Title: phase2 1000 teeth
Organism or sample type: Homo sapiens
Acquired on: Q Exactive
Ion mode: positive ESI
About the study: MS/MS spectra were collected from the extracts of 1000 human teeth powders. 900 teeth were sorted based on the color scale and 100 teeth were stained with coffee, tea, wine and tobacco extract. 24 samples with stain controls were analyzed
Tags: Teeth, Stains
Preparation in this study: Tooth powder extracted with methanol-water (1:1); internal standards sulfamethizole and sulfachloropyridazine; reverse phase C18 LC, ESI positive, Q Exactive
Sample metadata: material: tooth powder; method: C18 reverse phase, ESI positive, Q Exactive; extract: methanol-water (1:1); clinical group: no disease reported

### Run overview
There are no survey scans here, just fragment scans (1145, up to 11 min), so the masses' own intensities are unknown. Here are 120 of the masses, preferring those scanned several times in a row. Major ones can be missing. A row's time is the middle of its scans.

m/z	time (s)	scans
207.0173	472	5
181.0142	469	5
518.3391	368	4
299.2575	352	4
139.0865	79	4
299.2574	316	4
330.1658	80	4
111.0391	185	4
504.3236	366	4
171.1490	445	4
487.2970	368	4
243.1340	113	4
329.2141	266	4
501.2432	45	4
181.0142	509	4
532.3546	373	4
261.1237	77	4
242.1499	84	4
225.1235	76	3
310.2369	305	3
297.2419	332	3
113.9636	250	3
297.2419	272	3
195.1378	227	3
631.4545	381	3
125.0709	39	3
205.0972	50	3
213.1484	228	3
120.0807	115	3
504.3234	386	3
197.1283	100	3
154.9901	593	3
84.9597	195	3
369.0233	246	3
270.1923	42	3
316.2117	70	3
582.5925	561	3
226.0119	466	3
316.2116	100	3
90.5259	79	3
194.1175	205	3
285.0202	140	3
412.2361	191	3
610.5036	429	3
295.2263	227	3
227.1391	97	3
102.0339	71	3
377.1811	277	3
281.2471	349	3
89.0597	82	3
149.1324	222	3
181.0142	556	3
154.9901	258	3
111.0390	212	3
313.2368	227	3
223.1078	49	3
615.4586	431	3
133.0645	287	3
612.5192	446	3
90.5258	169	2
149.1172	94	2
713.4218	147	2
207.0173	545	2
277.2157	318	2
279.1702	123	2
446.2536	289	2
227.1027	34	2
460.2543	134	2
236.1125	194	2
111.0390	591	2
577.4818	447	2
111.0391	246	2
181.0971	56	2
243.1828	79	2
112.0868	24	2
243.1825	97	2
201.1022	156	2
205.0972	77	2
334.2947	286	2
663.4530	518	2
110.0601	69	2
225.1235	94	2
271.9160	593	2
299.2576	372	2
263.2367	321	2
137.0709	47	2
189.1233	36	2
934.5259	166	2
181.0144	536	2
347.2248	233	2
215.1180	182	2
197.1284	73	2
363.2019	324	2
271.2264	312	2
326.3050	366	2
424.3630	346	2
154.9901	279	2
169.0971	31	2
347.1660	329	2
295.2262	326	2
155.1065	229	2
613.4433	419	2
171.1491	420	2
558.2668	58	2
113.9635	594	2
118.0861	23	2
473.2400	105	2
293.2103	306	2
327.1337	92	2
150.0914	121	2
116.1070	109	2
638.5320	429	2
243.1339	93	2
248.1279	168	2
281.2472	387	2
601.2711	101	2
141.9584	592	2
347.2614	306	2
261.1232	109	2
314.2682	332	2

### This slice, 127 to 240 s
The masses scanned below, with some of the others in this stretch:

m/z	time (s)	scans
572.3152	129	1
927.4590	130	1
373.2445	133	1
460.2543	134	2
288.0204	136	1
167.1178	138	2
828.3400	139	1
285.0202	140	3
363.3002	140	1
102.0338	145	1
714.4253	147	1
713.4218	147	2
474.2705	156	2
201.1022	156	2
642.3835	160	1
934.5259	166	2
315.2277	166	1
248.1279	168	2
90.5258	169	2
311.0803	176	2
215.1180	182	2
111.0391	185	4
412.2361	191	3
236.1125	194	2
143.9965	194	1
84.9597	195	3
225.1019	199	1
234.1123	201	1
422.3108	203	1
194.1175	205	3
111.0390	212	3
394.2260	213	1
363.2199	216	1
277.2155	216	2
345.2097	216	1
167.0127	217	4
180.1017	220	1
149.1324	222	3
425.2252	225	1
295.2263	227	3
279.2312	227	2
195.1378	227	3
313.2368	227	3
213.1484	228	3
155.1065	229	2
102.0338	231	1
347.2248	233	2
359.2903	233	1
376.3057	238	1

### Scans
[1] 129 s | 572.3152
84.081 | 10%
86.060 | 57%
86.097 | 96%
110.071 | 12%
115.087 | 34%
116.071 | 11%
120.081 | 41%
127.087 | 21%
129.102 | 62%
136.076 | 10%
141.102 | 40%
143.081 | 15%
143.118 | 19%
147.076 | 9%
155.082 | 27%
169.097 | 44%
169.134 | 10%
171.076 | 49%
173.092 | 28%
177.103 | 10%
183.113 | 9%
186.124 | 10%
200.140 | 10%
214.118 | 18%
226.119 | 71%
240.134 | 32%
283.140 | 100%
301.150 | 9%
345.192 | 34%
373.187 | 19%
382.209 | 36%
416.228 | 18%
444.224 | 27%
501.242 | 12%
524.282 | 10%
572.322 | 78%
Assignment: By mass alone: 173.092 C7H13N2O3+, 171.076 C7H11N2O3+, 169.134 C9H17N2O+, 155.082 C7H11N2O2+, 147.076 C5H11N2O3+, 143.118 C7H15N2O+, 143.081 C6H11N2O2+, 136.076 C8H10NO+, 129.102 C6H13N2O+, 127.087 C6H11N2O+, 120.081 C8H10N+, 116.071 C5H10NO2+, 115.087 C5H11N2O+, 110.071 C5H8N3+, 86.097 C5H12N+, 86.060 C4H8NO+, 84.081 C5H10N+.

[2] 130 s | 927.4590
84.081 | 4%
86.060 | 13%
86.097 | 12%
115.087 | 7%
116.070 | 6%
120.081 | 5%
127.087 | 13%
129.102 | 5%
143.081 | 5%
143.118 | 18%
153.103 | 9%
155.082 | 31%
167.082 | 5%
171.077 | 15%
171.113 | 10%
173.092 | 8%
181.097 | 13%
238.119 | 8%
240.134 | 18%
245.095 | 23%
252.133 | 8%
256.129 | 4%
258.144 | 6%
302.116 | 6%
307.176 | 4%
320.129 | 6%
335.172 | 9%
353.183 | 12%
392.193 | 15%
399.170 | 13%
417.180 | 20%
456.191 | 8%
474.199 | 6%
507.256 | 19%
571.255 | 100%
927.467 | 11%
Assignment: By mass alone: 173.092 C7H13N2O3+, 171.113 C8H15N2O2+, 171.077 C7H11N2O3+, 167.082 C8H11N2O2+, 155.082 C7H11N2O2+, 153.103 C8H13N2O+, 143.118 C7H15N2O+, 143.081 C6H11N2O2+, 127.087 C6H11N2O+, 116.070 C5H10NO2+, 115.087 C5H11N2O+, 86.097 C5H12N+, 86.060 C4H8NO+.

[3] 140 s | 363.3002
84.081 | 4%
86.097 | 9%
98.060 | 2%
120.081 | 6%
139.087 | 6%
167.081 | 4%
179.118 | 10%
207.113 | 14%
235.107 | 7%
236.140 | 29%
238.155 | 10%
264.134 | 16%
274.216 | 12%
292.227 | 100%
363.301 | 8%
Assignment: Best ion formula, uncertain: C22H39N2O2+.
Annotated peaks:
- 363.301 C22H39N2O2+ (precursor)
- 292.227 C18H30NO2+
- 274.216 C18H28NO+
- 207.113 C11H15N2O2+
- 179.118 C10H15N2O+
- 167.081 C8H11N2O2+
- 139.087 C7H11N2O+
- 120.081 C8H10N+
- 86.097 C5H12N+

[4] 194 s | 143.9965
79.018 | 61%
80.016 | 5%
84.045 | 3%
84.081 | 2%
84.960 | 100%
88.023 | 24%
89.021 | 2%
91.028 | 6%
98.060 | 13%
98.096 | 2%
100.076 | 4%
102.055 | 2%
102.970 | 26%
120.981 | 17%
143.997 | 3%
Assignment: Reads as calcium adduct ion (CaC3H6NO3+).

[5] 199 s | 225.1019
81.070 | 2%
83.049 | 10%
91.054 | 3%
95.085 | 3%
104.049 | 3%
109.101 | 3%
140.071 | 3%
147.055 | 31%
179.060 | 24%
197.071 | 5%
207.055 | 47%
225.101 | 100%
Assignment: Best ion formula, uncertain: C14H13N2O+.
Annotated peaks:
- 225.101 C14H13N2O+ (precursor)
- 197.071 C12H9N2O+
- 179.060 C12H7N2+
- 147.055 C8H7N2O+
- 104.049 C7H6N+
- 91.054 C7H7+
- 83.049 C5H7O+
- 81.070 C6H9+

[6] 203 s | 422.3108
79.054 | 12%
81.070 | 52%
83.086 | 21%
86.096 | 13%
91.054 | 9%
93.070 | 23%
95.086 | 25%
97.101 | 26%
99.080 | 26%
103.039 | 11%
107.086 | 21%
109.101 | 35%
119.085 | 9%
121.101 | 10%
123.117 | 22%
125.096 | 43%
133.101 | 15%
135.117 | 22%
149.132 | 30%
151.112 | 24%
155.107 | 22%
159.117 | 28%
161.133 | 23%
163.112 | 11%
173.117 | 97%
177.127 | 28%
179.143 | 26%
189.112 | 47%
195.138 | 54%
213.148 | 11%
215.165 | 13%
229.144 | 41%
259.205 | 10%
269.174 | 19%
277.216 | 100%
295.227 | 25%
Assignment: Probably MG 18:1;O3, C21H40O7, as [M+NH4]+.
Annotated peaks:
- 295.227 C18H31O3+
- 277.216 C18H29O2+
- 259.205 C18H27O+
- 229.144 C12H21O4+
- 215.165 C12H23O3+
- 213.148 C12H21O3+
- 195.138 C12H19O2+
- 189.112 C9H17O4+
- 179.143 C12H19O+
- 177.127 C12H17O+
- 173.117 C9H17O3+
- 163.112 C11H15O+
- 161.133 C12H17+
- 159.117 C12H15+
- 155.107 C9H15O2+
- 151.112 C10H15O+
- 149.132 C11H17+
- 135.117 C10H15+
- 133.101 C10H13+
- 125.096 C8H13O+
- 123.117 C9H15+
- 121.101 C9H13+
- 119.085 C9H11+
- 109.101 C8H13+
- 107.086 C8H11+
- 103.039 C4H7O3+
- 99.080 C6H11O+
- 97.101 C7H13+
- 95.086 C7H11+
- 93.070 C7H9+
- 91.054 C7H7+
- 83.086 C6H11+
- 81.070 C6H9+
- 79.054 C6H7+

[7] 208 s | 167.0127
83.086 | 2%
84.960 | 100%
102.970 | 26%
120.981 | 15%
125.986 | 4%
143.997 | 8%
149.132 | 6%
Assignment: Likely inorganic or metal-containing ion.

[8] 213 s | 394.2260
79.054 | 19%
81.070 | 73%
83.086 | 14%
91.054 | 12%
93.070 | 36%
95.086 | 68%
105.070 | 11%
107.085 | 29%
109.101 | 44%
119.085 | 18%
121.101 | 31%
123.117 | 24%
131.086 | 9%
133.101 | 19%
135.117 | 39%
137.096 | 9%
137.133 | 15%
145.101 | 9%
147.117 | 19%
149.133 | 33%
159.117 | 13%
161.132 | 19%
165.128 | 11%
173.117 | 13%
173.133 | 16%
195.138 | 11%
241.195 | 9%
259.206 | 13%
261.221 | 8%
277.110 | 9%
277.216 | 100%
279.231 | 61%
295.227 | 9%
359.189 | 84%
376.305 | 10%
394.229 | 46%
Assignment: Ion C18H36NO6S+, likely [M+NH4]+ of C18H32O6S; structure open.
Annotated peaks:
- 394.229 C18H36NO6S+ (precursor)
- 359.189 C18H31O5S+
- 295.227 C18H31O3+
- 277.110 C12H21O5S+
- 195.138 C12H19O2+
- 173.133 C13H17+
- 173.117 C9H17O3+
- 165.128 C11H17O+
- 161.132 C12H17+
- 159.117 C12H15+
- 149.133 C11H17+
- 147.117 C11H15+
- 145.101 C11H13+
- 137.133 C10H17+
- 137.096 C9H13O+
- 135.117 C10H15+
- 133.101 C10H13+
- 131.086 C10H11+
- 123.117 C9H15+
- 121.101 C9H13+
- 119.085 C9H11+
- 109.101 C8H13+
- 107.085 C8H11+
- 105.070 C8H9+
- 95.086 C7H11+
- 93.070 C7H9+
- 91.054 C7H7+
- 83.086 C6H11+
- 81.070 C6H9+
- 79.054 C6H7+

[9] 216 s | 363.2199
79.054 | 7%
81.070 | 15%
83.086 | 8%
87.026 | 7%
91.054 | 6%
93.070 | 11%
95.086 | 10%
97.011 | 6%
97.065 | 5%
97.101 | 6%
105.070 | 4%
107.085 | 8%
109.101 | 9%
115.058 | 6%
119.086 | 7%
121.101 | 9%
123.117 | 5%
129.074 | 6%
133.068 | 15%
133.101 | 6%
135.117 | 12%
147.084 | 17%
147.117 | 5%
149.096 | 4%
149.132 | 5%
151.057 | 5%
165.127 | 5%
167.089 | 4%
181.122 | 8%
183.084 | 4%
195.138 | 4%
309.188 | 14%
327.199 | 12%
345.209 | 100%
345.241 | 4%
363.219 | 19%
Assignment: Best ion formula, uncertain: C17H32NO7+. The selected precursor is its M+1 isotope peak.

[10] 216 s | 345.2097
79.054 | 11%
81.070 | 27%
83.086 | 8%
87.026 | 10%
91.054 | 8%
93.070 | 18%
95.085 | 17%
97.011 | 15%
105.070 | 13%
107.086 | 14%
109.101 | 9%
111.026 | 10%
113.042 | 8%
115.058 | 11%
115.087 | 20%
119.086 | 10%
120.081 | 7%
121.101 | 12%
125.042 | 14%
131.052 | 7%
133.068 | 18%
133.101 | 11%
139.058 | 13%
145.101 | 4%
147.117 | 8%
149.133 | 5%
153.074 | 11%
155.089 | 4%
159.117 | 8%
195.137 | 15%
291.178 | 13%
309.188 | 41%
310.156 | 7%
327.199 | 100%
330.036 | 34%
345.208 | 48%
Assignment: Mass differences fit H2O to 327.199, 3 H2O to 291.178. By mass alone: 159.117 C12H15+, 149.133 C11H17+, 147.117 C11H15+, 133.101 C10H13+, 121.101 C9H13+, 120.081 C8H10N+, 119.086 C9H11+, 115.087 C5H11N2O+, 109.101 C8H13+, 107.086 C8H11+, 105.070 C8H9+, 95.085 C7H11+, 93.070 C7H9+, 91.054 C7H7+, 83.086 C6H11+, 81.070 C6H9+, 79.054 C6H7+.

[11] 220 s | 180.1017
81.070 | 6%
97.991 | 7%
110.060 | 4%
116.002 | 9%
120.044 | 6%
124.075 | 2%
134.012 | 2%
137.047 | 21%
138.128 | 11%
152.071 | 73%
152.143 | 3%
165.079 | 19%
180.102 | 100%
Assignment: Tentatively ethyl 4-(methylamino)benzoate, CCOC(=O)c1ccc(NC)cc1 (C10H13NO2, [M+H]+). Class: Benzene and substituted derivatives.
Structure candidates for C10H13NO2 [M+H]+, most likely first:
- ethyl 4-(methylamino)benzoate, CCOC(=O)c1ccc(NC)cc1 0.52
- none of these 0.48
Annotated peaks:
- 180.102 C10H14NO2+ (precursor)
- 165.079 C9H11NO2+•
- 152.071 C8H10NO2+
- 137.047 C7H7NO2+•
- 120.044 C7H6NO+
- 110.060 C6H8NO+
- 81.070 C6H9+

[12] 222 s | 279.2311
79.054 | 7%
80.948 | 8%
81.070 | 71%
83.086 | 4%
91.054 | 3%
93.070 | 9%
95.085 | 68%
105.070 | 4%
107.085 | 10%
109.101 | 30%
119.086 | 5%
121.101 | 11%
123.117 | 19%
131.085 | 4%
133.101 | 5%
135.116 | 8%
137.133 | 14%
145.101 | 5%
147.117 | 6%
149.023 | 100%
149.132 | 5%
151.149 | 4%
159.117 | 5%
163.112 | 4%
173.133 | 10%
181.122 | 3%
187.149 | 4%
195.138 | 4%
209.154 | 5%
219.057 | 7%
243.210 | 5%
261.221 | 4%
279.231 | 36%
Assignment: The ion is C18H31O2+. Class: Fatty Acyls.
Annotated peaks:
- 279.231 C18H31O2+ (precursor)
- 261.221 C18H29O+
- 243.210 C18H27+
- 209.154 C13H21O2+
- 163.112 C11H15O+
- 151.149 C11H19+
- 149.132 C11H17+
- 147.117 C11H15+
- 145.101 C11H13+
- 137.133 C10H17+
- 135.116 C10H15+
- 133.101 C10H13+
- 123.117 C9H15+
- 121.101 C9H13+
- 119.086 C9H11+
- 109.101 C8H13+
- 107.085 C8H11+
- 95.085 C7H11+
- 93.070 C7H9+
- 83.086 C6H11+
- 81.070 C6H9+
- 79.054 C6H7+

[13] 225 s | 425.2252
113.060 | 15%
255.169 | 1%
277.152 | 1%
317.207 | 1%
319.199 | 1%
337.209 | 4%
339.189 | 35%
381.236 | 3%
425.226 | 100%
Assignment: Ion C19H34N2NaO7+, likely [M+Na]+ of C19H34N2O7; structure open. Class: Carboxylic acids and derivatives.
Structure candidates for C19H34N2O7 [M+Na]+, most likely first:
- C=C(C)C(=O)OCCOC(=O)NCC(C)(C)CC(C)CCNC(=O)OCCO 0.11
- C=C(C)C(=O)OCCOC(=O)NCCC(C)CC(C)(C)CNC(=O)OCCO 0.09
- C=C(C)C(=O)OCCOC(=O)NCC(C)CC(C)(C)CCNC(=O)OCCO (in silico) 0.07
- C=C(C)C(=O)OCCOC(=O)NCCC(C)(C)CC(C)CNC(=O)OCCO (in silico) 0.06
- none of these 0.67
Annotated peaks:
- 425.226 C19H34N2NaO7+ (precursor)
- 381.236 C18H34N2NaO5+
- 339.189 C15H28N2NaO5+
- 337.209 C16H30N2NaO4+
- 113.060 C6H9O2+

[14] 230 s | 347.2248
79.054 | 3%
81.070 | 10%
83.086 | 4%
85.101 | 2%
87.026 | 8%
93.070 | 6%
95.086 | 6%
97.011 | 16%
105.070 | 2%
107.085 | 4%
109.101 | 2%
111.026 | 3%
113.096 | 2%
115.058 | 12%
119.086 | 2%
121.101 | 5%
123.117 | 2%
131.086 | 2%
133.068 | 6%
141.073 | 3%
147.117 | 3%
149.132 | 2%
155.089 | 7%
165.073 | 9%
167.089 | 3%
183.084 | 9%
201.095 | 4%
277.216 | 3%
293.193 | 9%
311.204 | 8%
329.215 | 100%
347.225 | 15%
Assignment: Best ion formula, uncertain: C18H35O4S+.
Annotated peaks:
- 347.225 C18H35O4S+ (precursor)
- 329.215 C18H33O3S+
- 311.204 C18H31O2S+
- 293.193 C18H29OS+
- 183.084 C10H15OS+
- 165.073 C10H13S+
- 155.089 C9H15S+
- 133.068 C6H13OS+
- 121.101 C9H13+
- 115.058 C6H11S+
- 107.085 C8H11+
- 97.011 C5H5S+
- 95.086 C7H11+
- 93.070 C7H9+
- 87.026 C4H7S+
- 81.070 C6H9+

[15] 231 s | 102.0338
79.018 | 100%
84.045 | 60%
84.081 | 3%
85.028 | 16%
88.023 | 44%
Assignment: Best ion formula, uncertain: C7H4N+. Another ion of the same compound would help confirm this. Much of the strong signal is not assigned to this ion.

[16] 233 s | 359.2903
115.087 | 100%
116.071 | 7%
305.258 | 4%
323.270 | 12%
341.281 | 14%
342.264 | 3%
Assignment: [M+H]+ of C19H38N2O4; probably 3-hydroxytetradecanoyl ornithine, CCCCCCCCCCCC(O)CC(=O)NC(CCCN)C(=O)O or a near isomer.
Annotated peaks:
- 341.281 C19H37N2O3+
- 323.270 C19H35N2O2+
- 116.071 C5H10NO2+
- 115.087 C5H11N2O+

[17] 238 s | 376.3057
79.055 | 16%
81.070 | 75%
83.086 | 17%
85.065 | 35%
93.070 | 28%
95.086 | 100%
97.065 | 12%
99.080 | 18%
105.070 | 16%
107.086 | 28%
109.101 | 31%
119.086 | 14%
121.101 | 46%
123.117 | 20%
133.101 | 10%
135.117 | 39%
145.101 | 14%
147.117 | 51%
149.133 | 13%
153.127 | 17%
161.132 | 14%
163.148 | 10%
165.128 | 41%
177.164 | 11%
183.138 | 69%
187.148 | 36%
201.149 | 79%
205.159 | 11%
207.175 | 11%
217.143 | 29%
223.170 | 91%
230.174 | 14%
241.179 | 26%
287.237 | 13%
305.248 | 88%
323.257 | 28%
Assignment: Ion C20H42NO5+, likely [M+NH4]+ of C20H38O5; structure open.
Annotated peaks:
- 323.257 C20H35O3+
- 305.248 C20H33O2+
- 287.237 C20H31O+
- 217.143 C11H21O4+
- 205.159 C14H21O+
- 201.149 C11H21O3+
- 187.148 C14H19+
- 183.138 C11H19O2+
- 177.164 C13H21+
- 165.128 C11H17O+
- 163.148 C12H19+
- 161.132 C12H17+
- 153.127 C10H17O+
- 149.133 C11H17+
- 147.117 C11H15+
- 145.101 C11H13+
- 135.117 C10H15+
- 133.101 C10H13+
- 123.117 C9H15+
- 121.101 C9H13+
- 119.086 C9H11+
- 109.101 C8H13+
- 107.086 C8H11+
- 105.070 C8H9+
- 99.080 C6H11O+
- 97.065 C6H9O+
- 95.086 C7H11+
- 93.070 C7H9+
- 85.065 C5H9O+
- 83.086 C6H11+
- 81.070 C6H9+
- 79.055 C6H7+

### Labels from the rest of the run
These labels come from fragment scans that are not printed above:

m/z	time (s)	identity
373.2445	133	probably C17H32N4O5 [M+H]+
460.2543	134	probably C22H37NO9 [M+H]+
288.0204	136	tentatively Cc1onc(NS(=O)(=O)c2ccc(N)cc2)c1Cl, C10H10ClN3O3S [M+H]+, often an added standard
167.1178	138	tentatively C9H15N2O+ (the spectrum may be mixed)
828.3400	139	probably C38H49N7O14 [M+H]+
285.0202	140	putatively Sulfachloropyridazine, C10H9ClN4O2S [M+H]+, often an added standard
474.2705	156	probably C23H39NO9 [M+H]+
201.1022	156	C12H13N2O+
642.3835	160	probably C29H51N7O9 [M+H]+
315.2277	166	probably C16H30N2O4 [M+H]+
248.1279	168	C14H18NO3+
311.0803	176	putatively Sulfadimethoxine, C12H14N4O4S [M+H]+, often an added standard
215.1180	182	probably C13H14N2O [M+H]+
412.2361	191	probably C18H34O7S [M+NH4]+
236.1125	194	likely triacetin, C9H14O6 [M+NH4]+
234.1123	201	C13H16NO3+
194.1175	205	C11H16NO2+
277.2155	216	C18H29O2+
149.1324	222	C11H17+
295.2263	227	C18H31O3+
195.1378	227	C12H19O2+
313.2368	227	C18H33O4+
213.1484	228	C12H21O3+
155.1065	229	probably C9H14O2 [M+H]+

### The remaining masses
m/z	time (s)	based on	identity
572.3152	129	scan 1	not assigned
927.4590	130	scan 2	not assigned
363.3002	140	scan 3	tentatively C22H39N2O2+
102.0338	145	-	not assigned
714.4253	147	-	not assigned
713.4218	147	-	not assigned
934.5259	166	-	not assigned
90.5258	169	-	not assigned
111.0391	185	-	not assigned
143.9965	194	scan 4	probably a calcium adduct ion
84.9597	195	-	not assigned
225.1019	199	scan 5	tentatively C14H13N2O+
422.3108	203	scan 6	likely MG 18:1;O3, C21H40O7 [M+NH4]+
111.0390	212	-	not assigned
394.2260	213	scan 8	probably C18H32O6S [M+NH4]+
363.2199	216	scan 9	perhaps an isotope peak of C17H32NO7+
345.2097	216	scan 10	not assigned
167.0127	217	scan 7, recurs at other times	probably an inorganic or metal-containing ion (perhaps background, or a peak's tail)
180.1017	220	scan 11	tentatively ethyl 4-(methylamino)benzoate, C10H13NO2 [M+H]+
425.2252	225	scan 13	probably C19H34N2O7 [M+Na]+
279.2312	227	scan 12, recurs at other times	C18H31O2+ (perhaps background, or a peak's tail)
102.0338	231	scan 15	tentatively C7H4N+ (the spectrum may be mixed)
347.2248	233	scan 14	tentatively C18H35O4S+
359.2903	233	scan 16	likely 3-hydroxytetradecanoyl ornithine or an isomer, C19H38N2O4 [M+H]+
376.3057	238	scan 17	probably C20H38O5 [M+NH4]+